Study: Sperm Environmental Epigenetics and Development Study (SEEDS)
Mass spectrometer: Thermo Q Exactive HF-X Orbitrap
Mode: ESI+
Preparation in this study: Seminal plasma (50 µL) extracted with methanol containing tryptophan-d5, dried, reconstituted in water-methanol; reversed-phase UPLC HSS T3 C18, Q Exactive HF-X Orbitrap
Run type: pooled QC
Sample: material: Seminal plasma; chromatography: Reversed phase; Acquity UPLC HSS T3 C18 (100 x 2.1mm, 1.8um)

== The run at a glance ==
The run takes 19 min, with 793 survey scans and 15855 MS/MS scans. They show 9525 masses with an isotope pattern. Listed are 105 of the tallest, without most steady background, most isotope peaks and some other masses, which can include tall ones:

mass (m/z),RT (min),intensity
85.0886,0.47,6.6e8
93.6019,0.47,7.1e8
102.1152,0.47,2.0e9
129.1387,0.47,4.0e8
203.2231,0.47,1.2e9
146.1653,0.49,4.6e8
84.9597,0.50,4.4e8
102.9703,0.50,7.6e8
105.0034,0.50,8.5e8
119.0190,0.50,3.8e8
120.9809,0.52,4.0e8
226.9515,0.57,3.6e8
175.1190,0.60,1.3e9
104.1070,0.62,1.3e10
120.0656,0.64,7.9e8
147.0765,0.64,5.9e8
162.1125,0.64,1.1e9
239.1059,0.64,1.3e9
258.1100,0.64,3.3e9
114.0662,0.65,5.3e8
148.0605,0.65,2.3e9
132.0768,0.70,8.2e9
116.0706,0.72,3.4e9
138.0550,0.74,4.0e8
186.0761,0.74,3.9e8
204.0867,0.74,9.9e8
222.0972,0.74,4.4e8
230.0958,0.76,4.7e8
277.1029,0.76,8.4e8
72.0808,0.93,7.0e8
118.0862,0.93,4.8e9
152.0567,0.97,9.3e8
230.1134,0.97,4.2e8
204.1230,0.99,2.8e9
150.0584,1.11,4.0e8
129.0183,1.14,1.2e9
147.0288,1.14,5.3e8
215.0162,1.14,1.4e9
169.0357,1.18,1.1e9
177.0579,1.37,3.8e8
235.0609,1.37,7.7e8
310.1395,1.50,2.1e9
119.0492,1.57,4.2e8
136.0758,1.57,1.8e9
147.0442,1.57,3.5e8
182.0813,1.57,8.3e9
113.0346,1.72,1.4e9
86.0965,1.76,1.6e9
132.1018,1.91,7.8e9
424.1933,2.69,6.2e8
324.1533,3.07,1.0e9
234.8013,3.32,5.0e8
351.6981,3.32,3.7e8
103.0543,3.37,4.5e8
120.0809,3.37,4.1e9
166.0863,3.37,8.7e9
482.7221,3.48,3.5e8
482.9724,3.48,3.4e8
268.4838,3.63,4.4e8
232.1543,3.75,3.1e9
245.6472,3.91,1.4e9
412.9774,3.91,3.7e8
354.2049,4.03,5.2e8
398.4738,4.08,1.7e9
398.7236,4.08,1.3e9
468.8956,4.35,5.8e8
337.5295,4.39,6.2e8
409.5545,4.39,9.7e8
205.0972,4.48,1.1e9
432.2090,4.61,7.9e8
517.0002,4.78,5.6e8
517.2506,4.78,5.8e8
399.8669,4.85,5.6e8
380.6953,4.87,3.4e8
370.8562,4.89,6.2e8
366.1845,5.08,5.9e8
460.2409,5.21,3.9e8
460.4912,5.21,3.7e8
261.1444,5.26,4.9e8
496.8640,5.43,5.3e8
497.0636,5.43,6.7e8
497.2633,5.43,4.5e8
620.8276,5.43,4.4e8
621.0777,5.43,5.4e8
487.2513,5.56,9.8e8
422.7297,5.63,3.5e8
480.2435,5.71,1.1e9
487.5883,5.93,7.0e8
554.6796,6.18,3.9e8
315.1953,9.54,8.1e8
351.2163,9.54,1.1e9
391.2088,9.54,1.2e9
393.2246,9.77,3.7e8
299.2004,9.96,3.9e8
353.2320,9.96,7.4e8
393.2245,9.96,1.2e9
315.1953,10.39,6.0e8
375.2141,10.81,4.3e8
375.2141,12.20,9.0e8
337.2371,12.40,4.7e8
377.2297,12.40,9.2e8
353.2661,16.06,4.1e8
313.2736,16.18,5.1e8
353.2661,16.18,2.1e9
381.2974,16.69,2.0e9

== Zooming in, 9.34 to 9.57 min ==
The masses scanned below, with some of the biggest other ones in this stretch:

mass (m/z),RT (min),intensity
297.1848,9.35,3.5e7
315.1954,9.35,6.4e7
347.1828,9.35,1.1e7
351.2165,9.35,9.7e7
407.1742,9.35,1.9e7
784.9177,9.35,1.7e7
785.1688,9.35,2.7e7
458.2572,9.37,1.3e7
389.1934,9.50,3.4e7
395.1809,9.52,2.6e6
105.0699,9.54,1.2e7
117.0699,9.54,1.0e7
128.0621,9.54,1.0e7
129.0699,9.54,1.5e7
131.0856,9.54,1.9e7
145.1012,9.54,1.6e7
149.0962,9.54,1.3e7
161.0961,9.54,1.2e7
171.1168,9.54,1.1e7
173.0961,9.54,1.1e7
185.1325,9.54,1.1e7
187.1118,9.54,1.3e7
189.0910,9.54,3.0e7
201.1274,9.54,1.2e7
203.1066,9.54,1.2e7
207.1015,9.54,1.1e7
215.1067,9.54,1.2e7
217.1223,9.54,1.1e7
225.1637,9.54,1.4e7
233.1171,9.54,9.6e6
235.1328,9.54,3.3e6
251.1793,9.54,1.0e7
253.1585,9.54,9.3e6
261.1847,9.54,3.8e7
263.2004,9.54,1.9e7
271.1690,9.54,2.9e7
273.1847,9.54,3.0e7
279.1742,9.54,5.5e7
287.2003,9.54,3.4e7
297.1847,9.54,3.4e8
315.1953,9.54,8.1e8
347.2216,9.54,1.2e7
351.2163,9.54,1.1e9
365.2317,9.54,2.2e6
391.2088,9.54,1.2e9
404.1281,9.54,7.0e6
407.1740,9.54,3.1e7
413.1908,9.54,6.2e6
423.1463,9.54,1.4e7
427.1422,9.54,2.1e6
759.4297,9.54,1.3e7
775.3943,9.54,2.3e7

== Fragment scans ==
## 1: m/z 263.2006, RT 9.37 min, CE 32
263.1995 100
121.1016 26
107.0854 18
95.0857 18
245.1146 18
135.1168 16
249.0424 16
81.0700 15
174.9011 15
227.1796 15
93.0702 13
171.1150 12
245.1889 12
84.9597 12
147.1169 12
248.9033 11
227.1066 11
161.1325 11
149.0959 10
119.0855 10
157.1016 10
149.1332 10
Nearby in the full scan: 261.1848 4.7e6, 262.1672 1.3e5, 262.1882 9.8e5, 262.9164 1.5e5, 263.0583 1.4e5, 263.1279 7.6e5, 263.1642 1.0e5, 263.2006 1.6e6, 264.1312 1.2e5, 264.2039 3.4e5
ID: The ion is C17H27O2+.
Annotated peaks:
81.0700 = C6H9+
93.0702 = C7H9+
95.0857 = C7H11+
107.0854 = C8H11+
119.0855 = C9H11+
121.1016 = C9H13+
135.1168 = C10H15+
147.1169 = C11H15+
149.0959 = C10H13O+
149.1332 = C11H17+
161.1325 = C12H17+
227.1796 = C17H23+
263.1995 = precursor

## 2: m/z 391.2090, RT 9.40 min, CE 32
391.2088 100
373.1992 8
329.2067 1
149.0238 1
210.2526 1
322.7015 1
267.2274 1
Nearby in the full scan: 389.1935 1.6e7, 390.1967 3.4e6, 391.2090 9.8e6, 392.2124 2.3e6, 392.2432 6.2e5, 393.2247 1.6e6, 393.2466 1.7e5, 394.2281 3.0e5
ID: Likely formula C20H32O6 ([M+Na]+, ion C20H32NaO6+).
Annotated peaks:
149.0238 = C8H5O3+
373.1992 = C20H30NaO5+
391.2088 = precursor

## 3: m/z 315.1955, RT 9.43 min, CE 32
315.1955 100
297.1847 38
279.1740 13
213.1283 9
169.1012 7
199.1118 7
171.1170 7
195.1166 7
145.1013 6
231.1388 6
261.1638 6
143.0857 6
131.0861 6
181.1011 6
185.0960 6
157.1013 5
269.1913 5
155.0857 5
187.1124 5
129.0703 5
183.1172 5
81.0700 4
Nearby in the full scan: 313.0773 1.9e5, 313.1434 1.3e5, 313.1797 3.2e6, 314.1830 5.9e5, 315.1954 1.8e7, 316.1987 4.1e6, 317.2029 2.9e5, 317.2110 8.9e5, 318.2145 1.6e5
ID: The ion is C20H27O3+.
Annotated peaks:
81.0700 = C6H9+
129.0703 = C10H9+
131.0861 = C10H11+
143.0857 = C11H11+
145.1013 = C11H13+
155.0857 = C12H11+
157.1013 = C12H13+
169.1012 = C13H13+
171.1170 = C13H15+
181.1011 = C14H13+
183.1172 = C14H15+
185.0960 = C13H13O+
187.1124 = C13H15O+
195.1166 = C15H15+
199.1118 = C14H15O+
213.1283 = C15H17O+
231.1388 = C15H19O2+
261.1638 = C20H21+
279.1740 = C20H23O+
297.1847 = C20H25O2+
315.1955 = precursor

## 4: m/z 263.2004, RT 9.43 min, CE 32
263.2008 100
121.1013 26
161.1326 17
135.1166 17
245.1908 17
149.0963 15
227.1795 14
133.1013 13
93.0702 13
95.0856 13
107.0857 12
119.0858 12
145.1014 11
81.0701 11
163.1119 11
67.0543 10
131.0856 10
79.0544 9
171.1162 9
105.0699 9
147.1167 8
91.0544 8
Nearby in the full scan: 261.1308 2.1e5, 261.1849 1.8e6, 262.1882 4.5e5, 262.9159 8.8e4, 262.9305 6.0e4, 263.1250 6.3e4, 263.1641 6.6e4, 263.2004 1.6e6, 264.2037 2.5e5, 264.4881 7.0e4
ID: The ion is C17H27O2+.
Annotated peaks:
67.0543 = C5H7+
79.0544 = C6H7+
81.0701 = C6H9+
91.0544 = C7H7+
93.0702 = C7H9+
95.0856 = C7H11+
105.0699 = C8H9+
107.0857 = C8H11+
119.0858 = C9H11+
121.1013 = C9H13+
131.0856 = C10H11+
133.1013 = C10H13+
135.1166 = C10H15+
145.1014 = C11H13+
147.1167 = C11H15+
149.0963 = C10H13O+
161.1326 = C12H17+
163.1119 = C11H15O+
227.1795 = C17H23+
245.1908 = C17H25O+
263.2008 = precursor

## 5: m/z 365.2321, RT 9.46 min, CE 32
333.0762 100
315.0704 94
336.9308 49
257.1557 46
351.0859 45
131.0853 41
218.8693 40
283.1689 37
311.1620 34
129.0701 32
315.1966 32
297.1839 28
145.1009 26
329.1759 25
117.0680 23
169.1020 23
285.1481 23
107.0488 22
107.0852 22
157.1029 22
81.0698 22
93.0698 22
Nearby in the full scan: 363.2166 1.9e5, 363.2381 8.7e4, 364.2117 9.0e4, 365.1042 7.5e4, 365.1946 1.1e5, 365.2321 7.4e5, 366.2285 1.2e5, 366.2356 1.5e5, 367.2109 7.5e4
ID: Best ion formula, uncertain: C21H33O5+. This ion alone may not settle the call.

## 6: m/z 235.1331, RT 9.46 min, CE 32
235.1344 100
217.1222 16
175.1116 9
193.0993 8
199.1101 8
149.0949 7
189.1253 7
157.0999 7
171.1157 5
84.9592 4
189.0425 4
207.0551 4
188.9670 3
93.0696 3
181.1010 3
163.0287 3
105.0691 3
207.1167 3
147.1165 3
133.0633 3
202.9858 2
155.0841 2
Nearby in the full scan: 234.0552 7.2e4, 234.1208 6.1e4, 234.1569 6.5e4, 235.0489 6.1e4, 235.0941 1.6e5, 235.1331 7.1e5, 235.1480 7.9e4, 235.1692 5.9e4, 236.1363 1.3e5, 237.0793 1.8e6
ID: The ion is C14H19O3+.

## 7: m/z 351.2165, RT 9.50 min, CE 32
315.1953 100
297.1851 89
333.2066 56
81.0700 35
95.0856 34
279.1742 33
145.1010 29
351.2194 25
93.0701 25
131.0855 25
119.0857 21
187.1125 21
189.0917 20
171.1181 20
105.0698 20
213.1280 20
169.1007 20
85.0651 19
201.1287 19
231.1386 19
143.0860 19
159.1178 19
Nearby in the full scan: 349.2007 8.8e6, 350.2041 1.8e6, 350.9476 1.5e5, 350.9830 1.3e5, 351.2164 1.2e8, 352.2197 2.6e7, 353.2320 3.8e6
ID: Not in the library, but it fragments like 16,16-dimethyl Prostaglandin E2 (CCCCC(C)(C)C(O)C=CC1C(O)CC(=O)C1CC=CCCCC(=O)O) offset by -30.0470 = -C2H6. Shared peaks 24, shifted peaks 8. That gives C20H30O5 ([M+H]+). Treat the relationship as a lead only.
Annotated peaks:
81.0700 = C6H9+
93.0701 = C7H9+
95.0856 = C7H11+
105.0698 = C8H9+
131.0855 = C10H11+
143.0860 = C11H11+
145.1010 = C11H13+
159.1178 = C12H15+
187.1125 = C13H15O+
189.0917 = C12H13O2+
279.1742 = C20H23O+
297.1851 = C20H25O2+
315.1953 = C20H27O3+
333.2066 = C20H29O4+
351.2194 = precursor

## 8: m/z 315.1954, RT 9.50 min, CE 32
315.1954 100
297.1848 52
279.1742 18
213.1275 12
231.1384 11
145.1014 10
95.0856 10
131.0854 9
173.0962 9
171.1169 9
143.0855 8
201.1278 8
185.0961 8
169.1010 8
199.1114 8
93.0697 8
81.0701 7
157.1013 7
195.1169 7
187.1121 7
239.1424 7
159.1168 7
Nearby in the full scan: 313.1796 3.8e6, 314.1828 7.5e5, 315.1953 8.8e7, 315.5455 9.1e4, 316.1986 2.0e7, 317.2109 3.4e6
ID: Elutes with scan 7, and together they fit one molecule, C20H30O5, as [M+H]+ there and [M+H-2H2O]+ here. The ion is then C20H27O3+.
Annotated peaks:
81.0701 = C6H9+
93.0697 = C7H9+
95.0856 = C7H11+
131.0854 = C10H11+
143.0855 = C11H11+
145.1014 = C11H13+
157.1013 = C12H13+
159.1168 = C12H15+
169.1010 = C13H13+
171.1169 = C13H15+
173.0962 = C12H13O+
185.0961 = C13H13O+
187.1121 = C13H15O+
195.1169 = C15H15+
199.1114 = C14H15O+
201.1278 = C14H17O+
213.1275 = C15H17O+
231.1384 = C15H19O2+
239.1424 = C17H19O+
279.1742 = C20H23O+
297.1848 = C20H25O2+
315.1954 = precursor

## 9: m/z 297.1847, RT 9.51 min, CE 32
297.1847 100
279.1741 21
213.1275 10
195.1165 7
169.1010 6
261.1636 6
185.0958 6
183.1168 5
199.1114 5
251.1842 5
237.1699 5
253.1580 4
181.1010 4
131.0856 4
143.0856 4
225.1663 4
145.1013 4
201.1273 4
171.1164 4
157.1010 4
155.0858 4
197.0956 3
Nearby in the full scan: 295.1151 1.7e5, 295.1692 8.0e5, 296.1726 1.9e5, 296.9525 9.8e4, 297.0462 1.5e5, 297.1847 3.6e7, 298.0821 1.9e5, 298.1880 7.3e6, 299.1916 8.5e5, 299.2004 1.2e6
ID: Appears at about the same time as scan 7, which has this ion among its fragments, so it may be a piece broken off in the ion source. From this scan alone: The ion is C20H25O2+.
Annotated peaks:
131.0856 = C10H11+
143.0856 = C11H11+
145.1013 = C11H13+
155.0858 = C12H11+
157.1010 = C12H13+
169.1010 = C13H13+
171.1164 = C13H15+
181.1010 = C14H13+
183.1168 = C14H15+
185.0958 = C13H13O+
195.1165 = C15H15+
197.0956 = C14H13O+
199.1114 = C14H15O+
201.1273 = C14H17O+
213.1275 = C15H17O+
253.1580 = C18H21O+
261.1636 = C20H21+
279.1741 = C20H23O+
297.1847 = precursor

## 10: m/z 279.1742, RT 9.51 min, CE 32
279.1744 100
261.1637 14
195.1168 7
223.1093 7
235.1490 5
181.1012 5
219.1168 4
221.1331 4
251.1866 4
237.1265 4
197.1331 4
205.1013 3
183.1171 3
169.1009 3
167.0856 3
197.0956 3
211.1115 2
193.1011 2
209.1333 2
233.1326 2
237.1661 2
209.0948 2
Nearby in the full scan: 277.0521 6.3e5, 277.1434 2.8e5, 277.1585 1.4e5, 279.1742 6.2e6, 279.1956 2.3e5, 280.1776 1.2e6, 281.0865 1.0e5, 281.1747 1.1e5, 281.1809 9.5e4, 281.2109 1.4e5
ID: Comes out with scan 7, whose fragments include this mass, so it may be a piece broken off in the ion source. Without that clue: A weak lead: FA 20:8, C20H24O2, [M+H-H2O]+.
Annotated peaks:
167.0856 = C13H11+
169.1009 = C13H13+
181.1012 = C14H13+
183.1171 = C14H15+
193.1011 = C15H13+
195.1168 = C15H15+
197.0956 = C14H13O+
197.1331 = C15H17+
205.1013 = C16H13+
209.1333 = C16H17+
211.1115 = C15H15O+
219.1168 = C17H15+
221.1331 = C17H17+
233.1326 = C18H17+
235.1490 = C18H19+
261.1637 = C20H21+
279.1744 = precursor

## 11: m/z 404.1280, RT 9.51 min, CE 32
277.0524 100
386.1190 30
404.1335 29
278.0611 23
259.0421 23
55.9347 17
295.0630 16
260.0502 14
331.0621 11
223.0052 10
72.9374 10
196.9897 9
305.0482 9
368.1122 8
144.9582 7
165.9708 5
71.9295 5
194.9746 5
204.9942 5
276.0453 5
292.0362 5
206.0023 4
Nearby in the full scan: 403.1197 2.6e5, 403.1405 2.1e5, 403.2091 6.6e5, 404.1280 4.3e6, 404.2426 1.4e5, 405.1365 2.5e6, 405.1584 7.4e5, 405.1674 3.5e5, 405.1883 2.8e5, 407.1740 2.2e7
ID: Reads as iron adduct ion (FeC17H31NO4Cl+).

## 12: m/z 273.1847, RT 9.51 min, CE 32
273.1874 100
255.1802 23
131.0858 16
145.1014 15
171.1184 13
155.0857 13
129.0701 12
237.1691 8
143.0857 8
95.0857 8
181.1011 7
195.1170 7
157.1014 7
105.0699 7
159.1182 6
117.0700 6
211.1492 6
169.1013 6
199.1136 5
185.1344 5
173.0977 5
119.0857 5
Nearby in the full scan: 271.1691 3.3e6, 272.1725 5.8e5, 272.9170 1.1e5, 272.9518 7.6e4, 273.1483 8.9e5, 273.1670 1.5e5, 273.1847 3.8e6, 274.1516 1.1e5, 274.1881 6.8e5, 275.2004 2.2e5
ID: By mass alone: 169.1013 C13H13+, 157.1014 C12H13+, 155.0857 C12H11+, 145.1014 C11H13+, 143.0857 C11H11+, 131.0858 C10H11+, 129.0701 C10H9+, 119.0857 C9H11+, 117.0700 C9H9+, 105.0699 C8H9+, 95.0857 C7H11+. No confident formula. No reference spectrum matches.

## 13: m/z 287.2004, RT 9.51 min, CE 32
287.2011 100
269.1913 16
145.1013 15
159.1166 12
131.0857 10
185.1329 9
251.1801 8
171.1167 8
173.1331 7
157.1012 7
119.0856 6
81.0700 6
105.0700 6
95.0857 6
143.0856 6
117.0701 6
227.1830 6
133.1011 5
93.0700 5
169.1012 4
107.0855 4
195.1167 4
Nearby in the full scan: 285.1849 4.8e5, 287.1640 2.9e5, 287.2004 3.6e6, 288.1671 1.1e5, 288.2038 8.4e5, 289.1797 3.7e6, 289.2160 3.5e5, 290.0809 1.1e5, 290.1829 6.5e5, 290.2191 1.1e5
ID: The ion is C19H27O2+.
Annotated peaks:
81.0700 = C6H9+
93.0700 = C7H9+
95.0857 = C7H11+
105.0700 = C8H9+
107.0855 = C8H11+
117.0701 = C9H9+
119.0856 = C9H11+
131.0857 = C10H11+
133.1011 = C10H13+
143.0856 = C11H11+
145.1013 = C11H13+
157.1012 = C12H13+
159.1166 = C12H15+
169.1012 = C13H13+
171.1167 = C13H15+
173.1331 = C13H17+
185.1329 = C14H17+
251.1801 = C19H23+
287.2011 = precursor

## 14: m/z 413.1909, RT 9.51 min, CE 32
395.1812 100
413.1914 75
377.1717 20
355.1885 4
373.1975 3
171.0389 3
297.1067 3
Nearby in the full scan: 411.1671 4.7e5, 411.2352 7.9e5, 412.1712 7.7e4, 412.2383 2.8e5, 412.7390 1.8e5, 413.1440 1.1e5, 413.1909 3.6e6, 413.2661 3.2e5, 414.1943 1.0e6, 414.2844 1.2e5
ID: Elutes with scan 2, and together they fit one molecule, C20H32O6, as [M+Na]+ there and [M+2Na-H]+ here. Without that clue: Neutral losses: H2O to 395.1812. No confident formula. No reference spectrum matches.

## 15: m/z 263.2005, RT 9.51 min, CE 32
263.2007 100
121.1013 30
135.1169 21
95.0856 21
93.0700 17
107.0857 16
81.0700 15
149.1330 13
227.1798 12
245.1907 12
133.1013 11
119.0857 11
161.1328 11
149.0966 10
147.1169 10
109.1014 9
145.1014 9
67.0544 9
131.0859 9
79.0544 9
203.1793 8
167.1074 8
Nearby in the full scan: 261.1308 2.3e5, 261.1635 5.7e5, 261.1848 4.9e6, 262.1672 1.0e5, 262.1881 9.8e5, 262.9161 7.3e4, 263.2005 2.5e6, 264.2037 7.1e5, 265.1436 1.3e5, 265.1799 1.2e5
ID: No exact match. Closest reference: FA 18:3;O ([M+H-H2O]+ 277.2162), shifted by -14.0157 (-CH2). (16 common, 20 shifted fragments) That gives C17H27O2+. The formula is firmer than the structure.
Annotated peaks:
67.0544 = C5H7+
79.0544 = C6H7+
81.0700 = C6H9+
93.0700 = C7H9+
95.0856 = C7H11+
107.0857 = C8H11+
109.1014 = C8H13+
119.0857 = C9H11+
121.1013 = C9H13+
131.0859 = C10H11+
133.1013 = C10H13+
135.1169 = C10H15+
145.1014 = C11H13+
147.1169 = C11H15+
149.0966 = C10H13O+
149.1330 = C11H17+
161.1328 = C12H17+
167.1074 = C10H15O2+
203.1793 = C15H23+
227.1798 = C17H23+
245.1907 = C17H25O+
263.2007 = precursor

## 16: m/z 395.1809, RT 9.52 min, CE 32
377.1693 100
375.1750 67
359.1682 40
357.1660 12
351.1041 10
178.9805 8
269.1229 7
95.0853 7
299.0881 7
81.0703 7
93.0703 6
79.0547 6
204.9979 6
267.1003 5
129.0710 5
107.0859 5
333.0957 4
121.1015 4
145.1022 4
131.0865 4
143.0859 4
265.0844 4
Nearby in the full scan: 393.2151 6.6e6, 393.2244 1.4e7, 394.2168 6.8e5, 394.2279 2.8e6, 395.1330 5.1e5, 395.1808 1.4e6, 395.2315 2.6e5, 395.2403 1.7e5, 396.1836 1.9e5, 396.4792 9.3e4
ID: Elutes with scan 7, and together they fit one molecule, C20H30O5, as [M+H]+ there and [M+2Na-H]+ here. From this scan alone: Neutral losses: HF to 375.1750. By mass alone: 95.0853 C7H11+, 93.0703 C7H9+, 81.0703 C6H9+, 79.0547 C6H7+. No confident formula. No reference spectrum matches.

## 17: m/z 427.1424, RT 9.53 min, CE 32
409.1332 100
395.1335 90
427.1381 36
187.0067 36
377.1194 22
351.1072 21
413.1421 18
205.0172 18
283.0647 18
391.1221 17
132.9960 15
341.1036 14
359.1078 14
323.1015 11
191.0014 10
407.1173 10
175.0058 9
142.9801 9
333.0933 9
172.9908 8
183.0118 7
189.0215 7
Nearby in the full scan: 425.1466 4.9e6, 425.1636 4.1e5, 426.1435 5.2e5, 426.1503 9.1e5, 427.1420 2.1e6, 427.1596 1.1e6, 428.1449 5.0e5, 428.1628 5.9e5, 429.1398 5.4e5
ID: Neutral losses: H2O to 409.1332, 2 H2O to 391.1221. No confident formula. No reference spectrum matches.

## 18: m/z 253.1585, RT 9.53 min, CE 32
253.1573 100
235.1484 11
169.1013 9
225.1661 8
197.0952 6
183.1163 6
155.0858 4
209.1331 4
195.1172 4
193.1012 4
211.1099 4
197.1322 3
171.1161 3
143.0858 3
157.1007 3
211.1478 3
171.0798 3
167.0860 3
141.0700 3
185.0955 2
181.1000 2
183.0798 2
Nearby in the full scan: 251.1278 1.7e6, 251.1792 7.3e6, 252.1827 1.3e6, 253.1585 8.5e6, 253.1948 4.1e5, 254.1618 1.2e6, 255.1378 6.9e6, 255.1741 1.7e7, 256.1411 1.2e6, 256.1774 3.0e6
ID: Neutral losses: H2O to 235.1484, C2H2O to 211.1478, C4H8 to 197.0952, C5H8 to 185.0955. By mass alone: 169.1013 C13H13+, 167.0860 C13H11+, 157.1007 C12H13+, 155.0858 C12H11+, 143.0858 C11H11+, 141.0700 C11H9+. No confident formula. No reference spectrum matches.

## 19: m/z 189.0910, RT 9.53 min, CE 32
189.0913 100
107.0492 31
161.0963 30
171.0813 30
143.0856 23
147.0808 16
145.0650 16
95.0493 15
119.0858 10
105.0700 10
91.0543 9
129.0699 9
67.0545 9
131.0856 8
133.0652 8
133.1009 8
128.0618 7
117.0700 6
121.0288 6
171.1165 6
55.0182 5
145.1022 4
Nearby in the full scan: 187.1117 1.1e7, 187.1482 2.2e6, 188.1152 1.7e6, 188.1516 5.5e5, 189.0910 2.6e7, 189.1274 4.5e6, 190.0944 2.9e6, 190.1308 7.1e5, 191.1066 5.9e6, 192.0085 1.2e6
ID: Elutes with scan 7, which has this ion among its fragments, so it may be a piece formed before the scan. Going by this scan only: The ion is C12H13O2+.
Annotated peaks:
55.0182 = C3H3O+
67.0545 = C5H7+
91.0543 = C7H7+
95.0493 = C6H7O+
105.0700 = C8H9+
107.0492 = C7H7O+
117.0700 = C9H9+
119.0858 = C9H11+
121.0288 = C7H5O2+
128.0618 = C10H8+•
129.0699 = C10H9+
131.0856 = C10H11+
133.0652 = C9H9O+
133.1009 = C10H13+
143.0856 = C11H11+
145.0650 = C10H9O+
145.1022 = C11H13+
147.0808 = C10H11O+
161.0963 = C11H13O+
171.0813 = C12H11O+
189.0913 = precursor

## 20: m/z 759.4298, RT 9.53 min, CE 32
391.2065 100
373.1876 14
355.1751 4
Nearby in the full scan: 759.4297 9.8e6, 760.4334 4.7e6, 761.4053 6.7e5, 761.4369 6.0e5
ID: Elutes with scan 2, and together they fit one molecule, C20H32O6, as [M+Na]+ there and [2M+Na]+ here. So this ion is probably C40H64NaO12+.
Annotated peaks:
355.1751 = C18H27O7+
391.2065 = C29H27O+

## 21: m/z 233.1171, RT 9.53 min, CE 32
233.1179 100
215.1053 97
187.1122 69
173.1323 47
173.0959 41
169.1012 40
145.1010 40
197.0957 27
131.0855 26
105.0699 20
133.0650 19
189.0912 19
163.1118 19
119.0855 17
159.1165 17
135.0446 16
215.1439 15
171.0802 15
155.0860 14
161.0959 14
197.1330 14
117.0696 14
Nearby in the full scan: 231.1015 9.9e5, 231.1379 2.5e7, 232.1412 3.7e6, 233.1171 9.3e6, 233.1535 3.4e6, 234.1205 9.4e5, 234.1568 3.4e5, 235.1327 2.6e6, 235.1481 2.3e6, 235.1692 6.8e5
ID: The ion is C14H17O3+.
Annotated peaks:
105.0699 = C8H9+
117.0696 = C9H9+
119.0855 = C9H11+
131.0855 = C10H11+
133.0650 = C9H9O+
135.0446 = C8H7O2+
145.1010 = C11H13+
155.0860 = C12H11+
159.1165 = C12H15+
161.0959 = C11H13O+
163.1118 = C11H15O+
169.1012 = C13H13+
171.0802 = C12H11O+
173.0959 = C12H13O+
187.1122 = C13H15O+
189.0912 = C12H13O2+
197.0957 = C14H13O+
233.1179 = precursor

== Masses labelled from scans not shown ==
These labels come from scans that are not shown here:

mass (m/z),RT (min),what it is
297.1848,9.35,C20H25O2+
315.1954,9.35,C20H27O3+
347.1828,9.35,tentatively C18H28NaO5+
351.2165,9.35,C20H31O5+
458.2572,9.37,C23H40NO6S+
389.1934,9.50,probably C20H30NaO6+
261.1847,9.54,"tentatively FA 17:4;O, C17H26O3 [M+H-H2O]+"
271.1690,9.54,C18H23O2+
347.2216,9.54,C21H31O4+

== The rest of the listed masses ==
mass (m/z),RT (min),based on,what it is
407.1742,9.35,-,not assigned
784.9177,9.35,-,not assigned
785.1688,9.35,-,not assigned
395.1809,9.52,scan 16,not assigned
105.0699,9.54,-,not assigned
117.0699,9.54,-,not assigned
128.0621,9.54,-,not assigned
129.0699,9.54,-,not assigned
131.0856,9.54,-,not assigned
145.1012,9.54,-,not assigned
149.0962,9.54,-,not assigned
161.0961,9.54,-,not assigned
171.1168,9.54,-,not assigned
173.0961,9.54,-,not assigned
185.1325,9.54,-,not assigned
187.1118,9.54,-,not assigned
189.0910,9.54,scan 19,C12H13O2+
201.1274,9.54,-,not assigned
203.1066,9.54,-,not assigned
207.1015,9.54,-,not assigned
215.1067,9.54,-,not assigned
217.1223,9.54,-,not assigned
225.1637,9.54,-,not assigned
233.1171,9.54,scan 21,C14H17O3+
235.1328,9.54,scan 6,probably C14H19O3+
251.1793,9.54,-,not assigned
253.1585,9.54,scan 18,not assigned
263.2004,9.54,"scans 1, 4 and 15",C17H27O2+
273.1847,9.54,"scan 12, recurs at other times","not assigned (perhaps background, or a peak's tail)"
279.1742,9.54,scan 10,"tentatively FA 20:8, C20H24O2 [M+H-H2O]+"
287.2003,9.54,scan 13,C19H27O2+
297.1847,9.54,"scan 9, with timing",probably [M+H]+ of the molecule that gives 279.1742 (tentatively FA 20:8)
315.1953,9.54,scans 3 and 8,C20H27O3+
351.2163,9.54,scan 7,probably C20H30O5 [M+H]+
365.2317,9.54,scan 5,tentatively C21H33O5+
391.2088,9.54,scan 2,probably C20H32O6 [M+Na]+
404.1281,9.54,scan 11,probably an iron adduct ion
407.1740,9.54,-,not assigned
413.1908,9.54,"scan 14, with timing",probably [M+2Na-H]+ of the molecule that gives 391.2088 (C20H32O6)
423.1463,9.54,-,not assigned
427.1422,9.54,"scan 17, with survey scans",probably an isotope peak of 425.1466
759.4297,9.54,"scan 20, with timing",probably [2M+Na]+ of the molecule that gives 391.2088 (C20H32O6)
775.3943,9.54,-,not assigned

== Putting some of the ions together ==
- At 9.54 min, 2 masses probably come from one molecule, tentatively FA 20:8 (C20H24O2): 279.1742 [M+H-H2O]+ and 297.1847 [M+H]+.
- At 9.54 min, 3 masses probably come from one molecule, C20H32O6: 391.2088 [M+Na]+, 413.1908 [M+2Na-H]+ and 759.4297 [2M+Na]+.